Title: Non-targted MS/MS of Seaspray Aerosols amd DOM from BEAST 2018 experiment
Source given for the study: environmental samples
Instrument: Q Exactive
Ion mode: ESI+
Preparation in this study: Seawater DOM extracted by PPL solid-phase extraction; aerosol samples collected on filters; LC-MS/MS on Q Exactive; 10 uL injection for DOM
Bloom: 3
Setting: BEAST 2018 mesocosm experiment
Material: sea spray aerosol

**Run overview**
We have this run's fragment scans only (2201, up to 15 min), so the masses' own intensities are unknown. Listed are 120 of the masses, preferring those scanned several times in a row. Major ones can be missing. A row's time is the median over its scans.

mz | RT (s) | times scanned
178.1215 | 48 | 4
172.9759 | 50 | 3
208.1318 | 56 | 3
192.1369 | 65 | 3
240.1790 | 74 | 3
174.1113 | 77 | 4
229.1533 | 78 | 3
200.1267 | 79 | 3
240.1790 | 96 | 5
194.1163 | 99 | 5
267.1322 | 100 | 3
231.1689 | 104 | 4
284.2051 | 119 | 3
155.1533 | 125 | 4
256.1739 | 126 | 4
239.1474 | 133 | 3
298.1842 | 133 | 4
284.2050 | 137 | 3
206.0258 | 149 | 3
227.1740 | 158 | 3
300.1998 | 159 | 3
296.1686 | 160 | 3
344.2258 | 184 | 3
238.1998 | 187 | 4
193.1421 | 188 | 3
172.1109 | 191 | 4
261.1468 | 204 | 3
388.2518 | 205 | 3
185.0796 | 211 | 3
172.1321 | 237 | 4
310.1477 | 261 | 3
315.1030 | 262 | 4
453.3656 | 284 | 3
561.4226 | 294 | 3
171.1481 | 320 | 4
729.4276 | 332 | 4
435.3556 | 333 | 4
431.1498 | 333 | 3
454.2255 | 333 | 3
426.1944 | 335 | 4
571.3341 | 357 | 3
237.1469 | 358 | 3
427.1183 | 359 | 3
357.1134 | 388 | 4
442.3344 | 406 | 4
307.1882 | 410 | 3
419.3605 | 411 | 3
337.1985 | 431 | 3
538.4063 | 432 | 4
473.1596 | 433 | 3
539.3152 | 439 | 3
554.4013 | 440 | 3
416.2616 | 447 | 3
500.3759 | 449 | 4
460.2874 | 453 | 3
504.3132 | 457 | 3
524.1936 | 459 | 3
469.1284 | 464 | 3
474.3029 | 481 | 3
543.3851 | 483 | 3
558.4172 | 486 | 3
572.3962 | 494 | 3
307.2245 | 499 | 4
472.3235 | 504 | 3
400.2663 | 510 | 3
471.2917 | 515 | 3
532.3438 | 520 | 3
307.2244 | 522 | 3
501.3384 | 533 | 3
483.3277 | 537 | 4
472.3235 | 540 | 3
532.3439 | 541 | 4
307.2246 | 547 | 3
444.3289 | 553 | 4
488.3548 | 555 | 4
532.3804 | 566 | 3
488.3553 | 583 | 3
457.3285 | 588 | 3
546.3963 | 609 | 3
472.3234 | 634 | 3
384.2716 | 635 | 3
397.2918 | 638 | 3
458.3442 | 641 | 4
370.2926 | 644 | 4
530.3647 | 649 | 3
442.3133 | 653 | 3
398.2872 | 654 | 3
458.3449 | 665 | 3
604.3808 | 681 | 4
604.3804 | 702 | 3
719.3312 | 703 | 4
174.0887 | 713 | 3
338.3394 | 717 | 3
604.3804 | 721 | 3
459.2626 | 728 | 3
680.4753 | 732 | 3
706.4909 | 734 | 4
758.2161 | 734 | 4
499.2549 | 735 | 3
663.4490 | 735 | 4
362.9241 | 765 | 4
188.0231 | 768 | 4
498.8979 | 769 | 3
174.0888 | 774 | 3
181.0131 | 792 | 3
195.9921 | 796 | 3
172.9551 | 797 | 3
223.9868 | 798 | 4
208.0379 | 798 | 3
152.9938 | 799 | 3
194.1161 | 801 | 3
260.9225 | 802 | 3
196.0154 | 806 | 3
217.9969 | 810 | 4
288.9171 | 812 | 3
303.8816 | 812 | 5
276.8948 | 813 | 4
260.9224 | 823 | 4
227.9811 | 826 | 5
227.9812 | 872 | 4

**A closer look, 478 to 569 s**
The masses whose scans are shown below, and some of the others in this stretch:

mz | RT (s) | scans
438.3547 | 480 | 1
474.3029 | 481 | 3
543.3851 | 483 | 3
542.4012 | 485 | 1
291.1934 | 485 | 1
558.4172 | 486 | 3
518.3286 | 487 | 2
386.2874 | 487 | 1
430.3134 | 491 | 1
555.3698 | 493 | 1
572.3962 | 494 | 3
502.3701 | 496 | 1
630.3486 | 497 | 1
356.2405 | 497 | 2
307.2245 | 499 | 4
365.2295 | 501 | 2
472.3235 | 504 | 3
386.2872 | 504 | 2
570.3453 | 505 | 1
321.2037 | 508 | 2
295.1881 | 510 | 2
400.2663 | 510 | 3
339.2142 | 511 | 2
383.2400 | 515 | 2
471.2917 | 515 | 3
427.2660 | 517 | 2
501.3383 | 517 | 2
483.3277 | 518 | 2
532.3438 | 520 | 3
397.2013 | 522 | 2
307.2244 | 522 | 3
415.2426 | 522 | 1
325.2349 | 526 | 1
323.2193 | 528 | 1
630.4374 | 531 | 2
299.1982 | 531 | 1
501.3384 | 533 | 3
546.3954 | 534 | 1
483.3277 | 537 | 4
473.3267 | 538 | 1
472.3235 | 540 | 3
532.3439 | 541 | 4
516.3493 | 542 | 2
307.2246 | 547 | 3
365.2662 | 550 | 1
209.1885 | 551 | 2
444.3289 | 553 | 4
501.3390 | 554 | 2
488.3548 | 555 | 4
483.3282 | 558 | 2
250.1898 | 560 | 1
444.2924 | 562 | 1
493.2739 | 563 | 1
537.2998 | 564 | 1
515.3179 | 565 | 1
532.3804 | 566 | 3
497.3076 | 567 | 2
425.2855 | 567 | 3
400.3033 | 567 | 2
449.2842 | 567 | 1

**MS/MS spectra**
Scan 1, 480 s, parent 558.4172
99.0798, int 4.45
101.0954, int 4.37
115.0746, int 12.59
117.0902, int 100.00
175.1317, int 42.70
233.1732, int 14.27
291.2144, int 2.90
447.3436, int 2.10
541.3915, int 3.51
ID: [M+NH4]+ of C27H56O10; best candidate, uncertain: PPG (9), CC(O)COC(C)COC(C)COC(C)COC(C)COC(C)COC(C)COC(C)COC(C)CO. Likely class: Organooxygen compounds.
Candidates for C27H56O10 [M+NH4]+, with the chance of each:
67% PPG (9), CC(O)COC(C)COC(C)COC(C)COC(C)COC(C)COC(C)COC(C)COC(C)CO
33% not listed
Peak assignments:
99.0798: C6H11O+
101.0954: C6H13O+
115.0746: C6H11O2+
117.0902: C6H13O2+
175.1317: C9H19O3+
233.1732: C12H25O4+

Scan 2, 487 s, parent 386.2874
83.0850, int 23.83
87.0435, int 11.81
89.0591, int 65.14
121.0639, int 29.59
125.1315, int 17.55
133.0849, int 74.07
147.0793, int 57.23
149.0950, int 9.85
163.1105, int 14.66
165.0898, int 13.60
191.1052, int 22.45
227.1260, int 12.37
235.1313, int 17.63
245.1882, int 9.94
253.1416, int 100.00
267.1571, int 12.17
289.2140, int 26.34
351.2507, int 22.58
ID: Ion C21H40NO5+, likely [M+NH4]+ of C21H36O5; structure open.
Peak assignments:
83.0850: C6H11+
87.0435: C4H7O2+
121.0639: C8H9O+
125.1315: C9H17+
147.0793: C10H11O+
149.0950: C10H13O+
163.1105: C11H15O+
165.0898: C10H13O2+
191.1052: C12H15O2+
227.1260: C12H19O4+
289.2140: C19H29O2+
351.2507: C21H35O4+ loss of H2O + NH3

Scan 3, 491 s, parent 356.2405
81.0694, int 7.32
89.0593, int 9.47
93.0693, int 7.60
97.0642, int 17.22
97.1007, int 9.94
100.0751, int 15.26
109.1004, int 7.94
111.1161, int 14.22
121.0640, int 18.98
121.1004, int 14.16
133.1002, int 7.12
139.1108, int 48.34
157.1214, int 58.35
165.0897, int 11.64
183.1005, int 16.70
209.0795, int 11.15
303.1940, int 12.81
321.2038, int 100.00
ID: Ion C19H34NO5+, likely [M+NH4]+ of C19H30O5; structure open. Likely class: Organooxygen compounds.
Peak assignments:
81.0694: C6H9+
93.0693: C7H9+
97.0642: C6H9O+
97.1007: C7H13+
109.1004: C8H13+
111.1161: C8H15+
121.0640: C8H9O+
121.1004: C9H13+
133.1002: C10H13+
139.1108: C9H15O+
157.1214: C9H17O2+
165.0897: C10H13O2+
183.1005: C10H15O3+
303.1940: C19H27O3+ loss of 2 H2O + NH3
321.2038: C19H29O4+ loss of H2O + NH3

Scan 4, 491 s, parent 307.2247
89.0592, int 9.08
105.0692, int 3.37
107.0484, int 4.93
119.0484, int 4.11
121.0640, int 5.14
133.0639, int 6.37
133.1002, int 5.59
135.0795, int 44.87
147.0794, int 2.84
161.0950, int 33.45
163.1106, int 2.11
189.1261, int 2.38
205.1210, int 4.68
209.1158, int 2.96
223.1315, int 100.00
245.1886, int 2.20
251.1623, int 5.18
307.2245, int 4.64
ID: The ion is C19H31O3+.
Peak assignments:
107.0484: C7H7O+
119.0484: C8H7O+
121.0640: C8H9O+
133.0639: C9H9O+
133.1002: C10H13+
135.0795: C9H11O+
161.0950: C11H13O+
205.1210: C13H17O2+
223.1315: C13H19O3+ loss of C6H12
251.1623: C15H23O3+ loss of C4H8
307.2245: C19H31O3+ (precursor)

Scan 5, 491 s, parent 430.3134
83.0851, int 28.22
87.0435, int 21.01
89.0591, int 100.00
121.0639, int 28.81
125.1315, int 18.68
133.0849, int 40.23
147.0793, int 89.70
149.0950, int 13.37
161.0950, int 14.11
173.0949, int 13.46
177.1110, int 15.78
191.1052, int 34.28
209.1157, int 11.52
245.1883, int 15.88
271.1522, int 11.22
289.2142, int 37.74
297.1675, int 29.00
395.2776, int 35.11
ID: Ion C23H44NO6+, likely [M+NH4]+ of C23H40O6; structure open.
Peak assignments:
83.0851: C6H11+
87.0435: C4H7O2+
121.0639: C8H9O+
125.1315: C9H17+
147.0793: C10H11O+
149.0950: C10H13O+
161.0950: C11H13O+
173.0949: C12H13O+
191.1052: C12H15O2+
209.1157: C12H17O3+
271.1522: C14H23O5+
395.2776: C23H39O5+ loss of H2O + NH3

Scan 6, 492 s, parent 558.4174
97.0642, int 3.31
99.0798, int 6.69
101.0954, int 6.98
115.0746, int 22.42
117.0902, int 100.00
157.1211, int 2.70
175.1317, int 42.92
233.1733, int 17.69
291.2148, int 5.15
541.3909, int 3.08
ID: [M+NH4]+ of C27H56O10; best candidate, uncertain: PPG (9), CC(O)COC(C)COC(C)COC(C)COC(C)COC(C)COC(C)COC(C)COC(C)CO. Likely class: Organooxygen compounds.
Candidates for C27H56O10 [M+NH4]+, with the chance of each:
67% PPG (9), CC(O)COC(C)COC(C)COC(C)COC(C)COC(C)COC(C)COC(C)COC(C)CO
33% not listed
Peak assignments:
99.0798: C6H11O+
101.0954: C6H13O+
115.0746: C6H11O2+
117.0902: C6H13O2+
175.1317: C9H19O3+
233.1733: C12H25O4+
291.2148: C15H31O5+

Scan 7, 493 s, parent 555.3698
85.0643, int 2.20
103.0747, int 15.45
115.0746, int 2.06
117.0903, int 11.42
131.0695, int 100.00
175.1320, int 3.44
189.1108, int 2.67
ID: Tentative composition C27H55O11+.
Peak assignments:
103.0747: C5H11O2+
117.0903: C6H13O2+
131.0695: C6H11O3+

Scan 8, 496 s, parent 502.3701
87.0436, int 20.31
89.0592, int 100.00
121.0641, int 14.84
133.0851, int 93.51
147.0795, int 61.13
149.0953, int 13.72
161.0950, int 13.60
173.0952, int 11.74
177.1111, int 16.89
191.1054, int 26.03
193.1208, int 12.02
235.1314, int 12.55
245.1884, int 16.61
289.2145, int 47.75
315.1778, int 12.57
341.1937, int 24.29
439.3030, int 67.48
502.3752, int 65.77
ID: Ranked ion formulas (unconfirmed): C27H52NO7+, score 0.57. Under C27H52NO7+: assigned product ions: 439.3030 C25H43O6+, 315.1778 C16H27O6+, 245.1884 C17H25O+, 235.1314 C14H19O3+, 193.1208 C12H17O2+, 191.1054 C12H15O2+, 173.0952 C12H13O+, 161.0950 C11H13O+, 149.0953 C10H13O+, 147.0795 C10H11O+, 121.0641 C8H9O+, 87.0436 C4H7O2+.

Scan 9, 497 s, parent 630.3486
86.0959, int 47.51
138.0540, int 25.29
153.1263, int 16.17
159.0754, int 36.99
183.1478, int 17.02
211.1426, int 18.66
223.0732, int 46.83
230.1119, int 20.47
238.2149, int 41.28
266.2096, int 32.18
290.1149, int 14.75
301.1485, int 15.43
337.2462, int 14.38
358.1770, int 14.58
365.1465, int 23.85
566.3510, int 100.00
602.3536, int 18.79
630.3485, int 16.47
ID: Neutral losses: CO to 602.3536. Fragments with one fitting formula: 159.0754 C6H11N2O3+, 153.1263 C10H17O+, 138.0540 C7H8NO2+, 86.0959 C5H12N+.

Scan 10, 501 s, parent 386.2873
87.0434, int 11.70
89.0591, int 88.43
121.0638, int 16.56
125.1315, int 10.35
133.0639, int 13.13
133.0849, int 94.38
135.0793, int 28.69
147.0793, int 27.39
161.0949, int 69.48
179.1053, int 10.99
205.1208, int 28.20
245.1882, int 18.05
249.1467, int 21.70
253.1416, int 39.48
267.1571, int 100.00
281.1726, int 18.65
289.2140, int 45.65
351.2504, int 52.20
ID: Ion C21H40NO5+, likely [M+NH4]+ of C21H36O5; structure open.
Peak assignments:
87.0434: C4H7O2+
121.0638: C8H9O+
125.1315: C9H17+
133.0639: C9H9O+
135.0793: C9H11O+
147.0793: C10H11O+
161.0949: C11H13O+
179.1053: C11H15O2+
205.1208: C13H17O2+
289.2140: C19H29O2+
351.2504: C21H35O4+ loss of H2O + NH3

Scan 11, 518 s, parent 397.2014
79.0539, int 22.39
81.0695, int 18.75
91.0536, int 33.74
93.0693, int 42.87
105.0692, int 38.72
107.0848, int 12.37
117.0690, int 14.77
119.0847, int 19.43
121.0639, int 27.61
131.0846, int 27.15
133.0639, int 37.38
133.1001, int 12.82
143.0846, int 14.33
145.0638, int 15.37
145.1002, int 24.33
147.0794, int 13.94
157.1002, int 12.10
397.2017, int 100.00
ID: Ranked ion formulas (unconfirmed): C21H33O5S+, score 0.58; C24H30ClN2O+, score 0.17. The first would be C21H32O5S as [M+H]+. Under C21H33O5S+: assigned product ions: 157.1002 C12H13+, 147.0794 C10H11O+, 145.1002 C11H13+, 145.0638 C10H9O+, 143.0846 C11H11+, 133.1001 C10H13+, 133.0639 C9H9O+, 131.0846 C10H11+, 121.0639 C8H9O+, 119.0847 C9H11+, 117.0690 C9H9+, 107.0848 C8H11+, 105.0692 C8H9+, 93.0693 C7H9+, 91.0536 C7H7+, 81.0695 C6H9+, 79.0539 C6H7+.

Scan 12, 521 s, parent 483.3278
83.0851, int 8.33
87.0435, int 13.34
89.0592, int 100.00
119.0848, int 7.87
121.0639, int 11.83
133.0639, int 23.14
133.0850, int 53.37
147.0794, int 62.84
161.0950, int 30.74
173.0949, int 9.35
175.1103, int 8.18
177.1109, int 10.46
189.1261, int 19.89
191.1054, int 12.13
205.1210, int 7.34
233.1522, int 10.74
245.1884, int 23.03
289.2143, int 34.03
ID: Tentative composition C27H47O7+. This ion alone may not settle the call.
Peak assignments:
83.0851: C6H11+
87.0435: C4H7O2+
119.0848: C9H11+
121.0639: C8H9O+
133.0639: C9H9O+
147.0794: C10H11O+
161.0950: C11H13O+
173.0949: C12H13O+
175.1103: C12H15O+
189.1261: C13H17O+
191.1054: C12H15O2+
205.1210: C13H17O2+
233.1522: C15H21O2+
245.1884: C17H25O+
289.2143: C19H29O2+

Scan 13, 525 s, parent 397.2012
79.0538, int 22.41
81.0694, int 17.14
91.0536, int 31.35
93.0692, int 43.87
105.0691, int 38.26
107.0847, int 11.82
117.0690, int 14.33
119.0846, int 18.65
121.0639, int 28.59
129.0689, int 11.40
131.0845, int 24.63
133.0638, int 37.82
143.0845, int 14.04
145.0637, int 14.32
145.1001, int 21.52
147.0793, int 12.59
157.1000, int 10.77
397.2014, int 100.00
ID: Ranked ion formulas (unconfirmed): C21H33O5S+, score 0.58; C24H30ClN2O+, score 0.17. Under C21H33O5S+: assigned product ions: 157.1000 C12H13+, 147.0793 C10H11O+, 145.1001 C11H13+, 145.0637 C10H9O+, 143.0845 C11H11+, 133.0638 C9H9O+, 131.0845 C10H11+, 129.0689 C10H9+, 121.0639 C8H9O+, 119.0846 C9H11+, 117.0690 C9H9+, 107.0847 C8H11+, 105.0691 C8H9+, 93.0692 C7H9+, 91.0536 C7H7+, 81.0694 C6H9+, 79.0538 C6H7+.

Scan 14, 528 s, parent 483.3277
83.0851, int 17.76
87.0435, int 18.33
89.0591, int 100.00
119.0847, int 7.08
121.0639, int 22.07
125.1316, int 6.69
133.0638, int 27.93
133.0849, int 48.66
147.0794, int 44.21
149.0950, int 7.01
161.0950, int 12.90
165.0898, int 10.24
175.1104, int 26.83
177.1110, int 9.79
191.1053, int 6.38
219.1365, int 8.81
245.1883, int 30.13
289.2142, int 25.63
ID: Tentative composition C27H47O7+. This ion alone may not settle the call.
Peak assignments:
83.0851: C6H11+
87.0435: C4H7O2+
119.0847: C9H11+
121.0639: C8H9O+
125.1316: C9H17+
133.0638: C9H9O+
147.0794: C10H11O+
149.0950: C10H13O+
161.0950: C11H13O+
165.0898: C10H13O2+
175.1104: C12H15O+
191.1053: C12H15O2+
219.1365: C14H19O2+
245.1883: C17H25O+
289.2142: C19H29O2+

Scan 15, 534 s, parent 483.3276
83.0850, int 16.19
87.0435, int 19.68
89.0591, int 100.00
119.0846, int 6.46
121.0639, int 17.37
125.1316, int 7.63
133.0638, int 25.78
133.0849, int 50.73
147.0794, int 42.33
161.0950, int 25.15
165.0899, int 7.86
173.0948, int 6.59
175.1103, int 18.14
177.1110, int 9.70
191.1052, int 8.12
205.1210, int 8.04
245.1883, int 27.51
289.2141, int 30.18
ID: Tentative composition C27H47O7+. This ion alone may not settle the call.
Peak assignments:
83.0850: C6H11+
87.0435: C4H7O2+
119.0846: C9H11+
121.0639: C8H9O+
125.1316: C9H17+
133.0638: C9H9O+
147.0794: C10H11O+
161.0950: C11H13O+
165.0899: C10H13O2+
173.0948: C12H13O+
175.1103: C12H15O+
191.1052: C12H15O2+
205.1210: C13H17O2+
245.1883: C17H25O+
289.2141: C19H29O2+

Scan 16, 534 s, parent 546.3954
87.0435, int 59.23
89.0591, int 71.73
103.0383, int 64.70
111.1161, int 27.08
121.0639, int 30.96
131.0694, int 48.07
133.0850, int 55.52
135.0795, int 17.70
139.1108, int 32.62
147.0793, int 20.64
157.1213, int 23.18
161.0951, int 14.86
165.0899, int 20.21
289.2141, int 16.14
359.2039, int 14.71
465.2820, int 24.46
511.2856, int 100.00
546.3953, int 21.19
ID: Fragments with one fitting formula: 157.1213 C9H17O2+, 139.1108 C9H15O+, 135.0795 C9H11O+, 133.0850 C6H13O3+, 131.0694 C6H11O3+, 121.0639 C8H9O+, 111.1161 C8H15+, 103.0383 C4H7O3+, 89.0591 C4H9O2+, 87.0435 C4H7O2+.

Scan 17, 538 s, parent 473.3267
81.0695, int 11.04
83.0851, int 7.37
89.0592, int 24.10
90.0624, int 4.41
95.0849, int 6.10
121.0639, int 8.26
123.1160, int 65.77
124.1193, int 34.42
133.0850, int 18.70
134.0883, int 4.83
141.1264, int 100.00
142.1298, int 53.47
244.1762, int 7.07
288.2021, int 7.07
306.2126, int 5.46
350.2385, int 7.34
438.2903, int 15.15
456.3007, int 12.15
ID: Ion C25H46NO7+, likely [M+NH4]+ of C25H42O7; structure open. The selected precursor is its M+1 isotope peak.

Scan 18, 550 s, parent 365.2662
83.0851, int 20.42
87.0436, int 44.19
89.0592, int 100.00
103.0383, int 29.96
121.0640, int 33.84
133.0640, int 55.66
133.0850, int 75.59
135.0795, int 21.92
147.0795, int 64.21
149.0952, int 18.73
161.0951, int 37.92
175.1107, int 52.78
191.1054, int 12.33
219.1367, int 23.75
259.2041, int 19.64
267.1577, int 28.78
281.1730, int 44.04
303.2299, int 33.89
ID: Ion C22H37O4+, likely [M+H]+ of C22H36O4; structure open.
Peak assignments:
83.0851: C6H11+
87.0436: C4H7O2+
103.0383: C4H7O3+
121.0640: C8H9O+
133.0640: C9H9O+
135.0795: C9H11O+
147.0795: C10H11O+
149.0952: C10H13O+
161.0951: C11H13O+
175.1107: C12H15O+
191.1054: C12H15O2+
219.1367: C14H19O2+
259.2041: C18H27O+
267.1577: C15H23O4+ loss of C7H14
281.1730: C16H25O4+ loss of C6H12
303.2299: C20H31O2+ loss of C2H6O2

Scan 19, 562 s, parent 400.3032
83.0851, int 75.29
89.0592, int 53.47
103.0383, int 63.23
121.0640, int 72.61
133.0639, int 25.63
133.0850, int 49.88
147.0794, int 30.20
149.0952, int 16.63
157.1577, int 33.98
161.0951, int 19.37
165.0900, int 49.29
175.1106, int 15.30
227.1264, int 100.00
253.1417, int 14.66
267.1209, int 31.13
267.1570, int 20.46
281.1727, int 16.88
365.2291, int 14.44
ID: Tentatively CCCCCC(C)(C)c1ccc(OCCOCCOCCOCCO)cc1 or a related isomer (C22H38O5, [M+NH4]+).
Peak assignments:
83.0851: C6H11+
103.0383: C4H7O3+
121.0640: C8H9O+
133.0639: C9H9O+
147.0794: C10H11O+
149.0952: C10H13O+
157.1577: C10H21O+
161.0951: C11H13O+
165.0900: C10H13O2+
175.1106: C12H15O+
227.1264: C12H19O4+

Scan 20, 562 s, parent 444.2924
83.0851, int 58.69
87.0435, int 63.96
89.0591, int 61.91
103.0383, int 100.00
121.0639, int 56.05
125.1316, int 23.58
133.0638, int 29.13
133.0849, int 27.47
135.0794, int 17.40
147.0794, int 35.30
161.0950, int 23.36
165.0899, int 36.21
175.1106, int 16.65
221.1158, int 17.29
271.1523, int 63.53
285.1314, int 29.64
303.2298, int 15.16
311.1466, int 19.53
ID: Ion C23H42NO7+, likely [M+NH4]+ of C23H38O7; structure open.
Peak assignments:
83.0851: C6H11+
87.0435: C4H7O2+
89.0591: C4H9O2+
103.0383: C4H7O3+
121.0639: C8H9O+
125.1316: C9H17+
133.0638: C9H9O+
133.0849: C6H13O3+
135.0794: C9H11O+
147.0794: C10H11O+
161.0950: C11H13O+
165.0899: C10H13O2+
175.1106: C12H15O+
221.1158: C13H17O3+
271.1523: C14H23O5+
285.1314: C14H21O6+
303.2298: C20H31O2+

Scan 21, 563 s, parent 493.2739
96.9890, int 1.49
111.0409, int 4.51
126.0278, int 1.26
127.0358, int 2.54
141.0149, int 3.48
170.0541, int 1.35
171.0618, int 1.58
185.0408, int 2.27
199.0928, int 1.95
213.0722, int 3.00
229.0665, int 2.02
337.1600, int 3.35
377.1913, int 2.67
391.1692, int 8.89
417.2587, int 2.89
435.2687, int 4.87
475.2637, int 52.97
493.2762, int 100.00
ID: Ion C25H42NaO8+, likely [M+Na]+ of C25H42O8; structure open.
Peak assignments:
111.0409: C4H8NaO2+
127.0358: C4H8NaO3+
141.0149: C4H6NaO4+
185.0408: C6H10NaO5+
213.0722: C8H14NaO5+
337.1600: C16H26NaO6+
377.1913: C19H30NaO6+
391.1692: C19H28NaO7+
417.2587: C23H38NaO5+ loss of C2H4O3
435.2687: C23H40NaO6+ loss of C2H2O2
475.2637: C25H40NaO7+ loss of H2O
493.2762: C25H42NaO8+ (precursor)

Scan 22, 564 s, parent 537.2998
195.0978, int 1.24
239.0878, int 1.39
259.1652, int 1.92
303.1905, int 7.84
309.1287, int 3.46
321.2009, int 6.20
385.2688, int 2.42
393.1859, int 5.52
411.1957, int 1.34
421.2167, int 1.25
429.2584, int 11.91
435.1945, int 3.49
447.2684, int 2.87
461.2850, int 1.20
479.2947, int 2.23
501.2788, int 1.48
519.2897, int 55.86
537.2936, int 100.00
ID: Ranked ion formulas (unconfirmed): C27H46NaO9+, score 0.78. The first would be C27H46O9 as [M+Na]+. Under C27H46NaO9+: assigned ions: 519.2897 C27H44NaO8+, 447.2684 C24H40NaO6+, 435.1945 C21H32NaO8+, 429.2584 C24H38NaO5+, 393.1859 C19H30NaO7+, 385.2688 C23H38NaO3+, 321.2009 C17H30NaO4+, 309.1287 C14H22NaO6+, 303.1905 C17H28NaO3+. Neutral losses: H2O to 519.2897.

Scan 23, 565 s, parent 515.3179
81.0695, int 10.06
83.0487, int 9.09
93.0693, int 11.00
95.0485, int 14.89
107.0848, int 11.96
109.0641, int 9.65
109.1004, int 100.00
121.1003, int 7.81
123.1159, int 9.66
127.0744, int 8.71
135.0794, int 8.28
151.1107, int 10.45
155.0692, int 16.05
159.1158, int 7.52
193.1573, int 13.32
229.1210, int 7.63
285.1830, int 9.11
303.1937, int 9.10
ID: Tentative composition C27H47O9+. This ion alone may not settle the call.
Peak assignments:
81.0695: C6H9+
83.0487: C5H7O+
93.0693: C7H9+
95.0485: C6H7O+
107.0848: C8H11+
109.0641: C7H9O+
109.1004: C8H13+
121.1003: C9H13+
123.1159: C9H15+
127.0744: C7H11O2+
135.0794: C9H11O+
151.1107: C10H15O+
155.0692: C8H11O3+
159.1158: C12H15+
193.1573: C13H21O+
229.1210: C15H17O2+

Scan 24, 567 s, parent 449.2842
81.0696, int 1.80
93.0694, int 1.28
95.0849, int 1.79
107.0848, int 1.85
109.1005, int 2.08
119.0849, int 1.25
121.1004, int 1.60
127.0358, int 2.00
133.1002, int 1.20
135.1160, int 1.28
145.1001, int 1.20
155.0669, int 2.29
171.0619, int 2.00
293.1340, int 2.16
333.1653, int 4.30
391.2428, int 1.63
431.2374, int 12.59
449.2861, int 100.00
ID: Tentative composition C24H42NaO6+.
Peak assignments:
81.0696: C6H9+
93.0694: C7H9+
95.0849: C7H11+
107.0848: C8H11+
109.1005: C8H13+
119.0849: C9H11+
121.1004: C9H13+
127.0358: C4H8NaO3+
133.1002: C10H13+
135.1160: C10H15+
145.1001: C11H13+
155.0669: C6H12NaO3+
171.0619: C6H12NaO4+
293.1340: C14H22NaO5+
333.1653: C17H26NaO5+
391.2428: C21H36NaO5+ loss of C3H6O
449.2861: C24H42NaO6+ (precursor)

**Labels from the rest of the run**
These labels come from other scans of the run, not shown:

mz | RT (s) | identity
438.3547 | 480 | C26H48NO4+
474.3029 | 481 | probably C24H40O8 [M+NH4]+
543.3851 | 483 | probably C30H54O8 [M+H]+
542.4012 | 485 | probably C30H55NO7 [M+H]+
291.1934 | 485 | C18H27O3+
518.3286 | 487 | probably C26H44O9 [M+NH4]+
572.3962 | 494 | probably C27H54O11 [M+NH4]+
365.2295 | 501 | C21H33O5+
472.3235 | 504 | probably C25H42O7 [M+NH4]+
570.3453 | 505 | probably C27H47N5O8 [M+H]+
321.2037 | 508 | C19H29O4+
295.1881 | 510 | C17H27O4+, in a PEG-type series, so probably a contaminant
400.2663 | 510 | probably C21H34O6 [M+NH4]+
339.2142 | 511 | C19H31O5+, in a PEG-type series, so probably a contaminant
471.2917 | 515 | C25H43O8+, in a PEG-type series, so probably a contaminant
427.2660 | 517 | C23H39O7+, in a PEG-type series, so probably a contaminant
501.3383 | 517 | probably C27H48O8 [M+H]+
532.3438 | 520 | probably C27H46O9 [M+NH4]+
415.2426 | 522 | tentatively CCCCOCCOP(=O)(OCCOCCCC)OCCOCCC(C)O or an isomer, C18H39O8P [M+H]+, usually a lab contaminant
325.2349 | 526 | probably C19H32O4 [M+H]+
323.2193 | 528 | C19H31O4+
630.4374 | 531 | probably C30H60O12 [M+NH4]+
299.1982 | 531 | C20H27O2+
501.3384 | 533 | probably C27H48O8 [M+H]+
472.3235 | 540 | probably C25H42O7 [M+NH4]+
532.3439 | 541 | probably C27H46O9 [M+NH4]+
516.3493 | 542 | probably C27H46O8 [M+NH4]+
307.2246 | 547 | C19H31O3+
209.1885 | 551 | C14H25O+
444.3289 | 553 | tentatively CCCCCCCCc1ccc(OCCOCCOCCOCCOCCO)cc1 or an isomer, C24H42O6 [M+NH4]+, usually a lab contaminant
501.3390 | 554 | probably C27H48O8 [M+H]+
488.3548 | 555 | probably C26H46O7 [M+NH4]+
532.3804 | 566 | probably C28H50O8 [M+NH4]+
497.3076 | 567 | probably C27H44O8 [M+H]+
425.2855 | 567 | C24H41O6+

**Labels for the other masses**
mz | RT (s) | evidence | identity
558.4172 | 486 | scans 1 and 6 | tentatively PPG (9), C27H56O10 [M+NH4]+, usually a lab contaminant
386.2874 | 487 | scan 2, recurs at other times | probably C21H36O5 [M+NH4]+ (perhaps background, or a peak's tail)
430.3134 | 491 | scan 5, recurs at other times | probably C23H40O6 [M+NH4]+ (perhaps background, or a peak's tail)
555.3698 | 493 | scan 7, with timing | probably [M+H]+ of the molecule that gives 572.3962 (C27H54O11)
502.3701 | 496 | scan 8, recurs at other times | no label (perhaps background, or a peak's tail)
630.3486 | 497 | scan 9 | no label
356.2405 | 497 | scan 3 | probably C19H30O5 [M+NH4]+
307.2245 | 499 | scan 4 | C19H31O3+
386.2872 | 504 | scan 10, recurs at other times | probably C21H36O5 [M+NH4]+ (perhaps background, or a peak's tail)
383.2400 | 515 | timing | probably [M+H]+ of the molecule that gives 400.2663 (C21H34O6)
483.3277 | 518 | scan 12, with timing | probably [M+H-H2O]+ of the molecule that gives 501.3383 (C27H48O8)
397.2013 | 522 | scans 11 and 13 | no label
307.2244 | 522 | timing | probably [M+H-H2O]+ of the molecule that gives 325.2349 (C19H32O4)
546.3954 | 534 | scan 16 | no label
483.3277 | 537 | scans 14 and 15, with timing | probably [M+H-H2O]+ of the molecule that gives 501.3384 (C27H48O8)
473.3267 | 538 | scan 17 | perhaps an isotope peak of C25H46NO7+
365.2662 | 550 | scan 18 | probably C22H36O4 [M+H]+
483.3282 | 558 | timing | probably [M+H-H2O]+ of the molecule that gives 501.3390 (C27H48O8)
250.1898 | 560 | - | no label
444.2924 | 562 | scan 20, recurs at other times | probably C23H38O7 [M+NH4]+ (perhaps background, or a peak's tail)
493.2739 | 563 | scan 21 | probably C25H42O8 [M+Na]+
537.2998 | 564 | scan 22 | no label
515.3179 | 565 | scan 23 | tentatively C27H47O9+
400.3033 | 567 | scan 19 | tentatively CCCCCC(C)(C)c1ccc(OCCOCCOCCOCCO)cc1 or an isomer, C22H38O5 [M+NH4]+, usually a lab contaminant
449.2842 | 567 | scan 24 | tentatively C24H42NaO6+

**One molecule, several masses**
- At 494 s, 2 masses probably come from one molecule, C27H54O11: 572.3962 [M+NH4]+ and 555.3698 [M+H]+.
- At 510 s, 2 masses probably come from one molecule, C21H34O6: 400.2663 [M+NH4]+ and 383.2400 [M+H]+.
- At 517 s, 2 masses probably come from one molecule, C27H48O8: 501.3383 [M+H]+ and 483.3277 [M+H-H2O]+.
- At 526 s, 2 masses probably come from one molecule, C19H32O4: 325.2349 [M+H]+ and 307.2244 [M+H-H2O]+.
- At 533 s, 2 masses probably come from one molecule, C27H48O8: 501.3384 [M+H]+ and 483.3277 [M+H-H2O]+.
- At 554 s, 2 masses probably come from one molecule, C27H48O8: 501.3390 [M+H]+ and 483.3282 [M+H-H2O]+.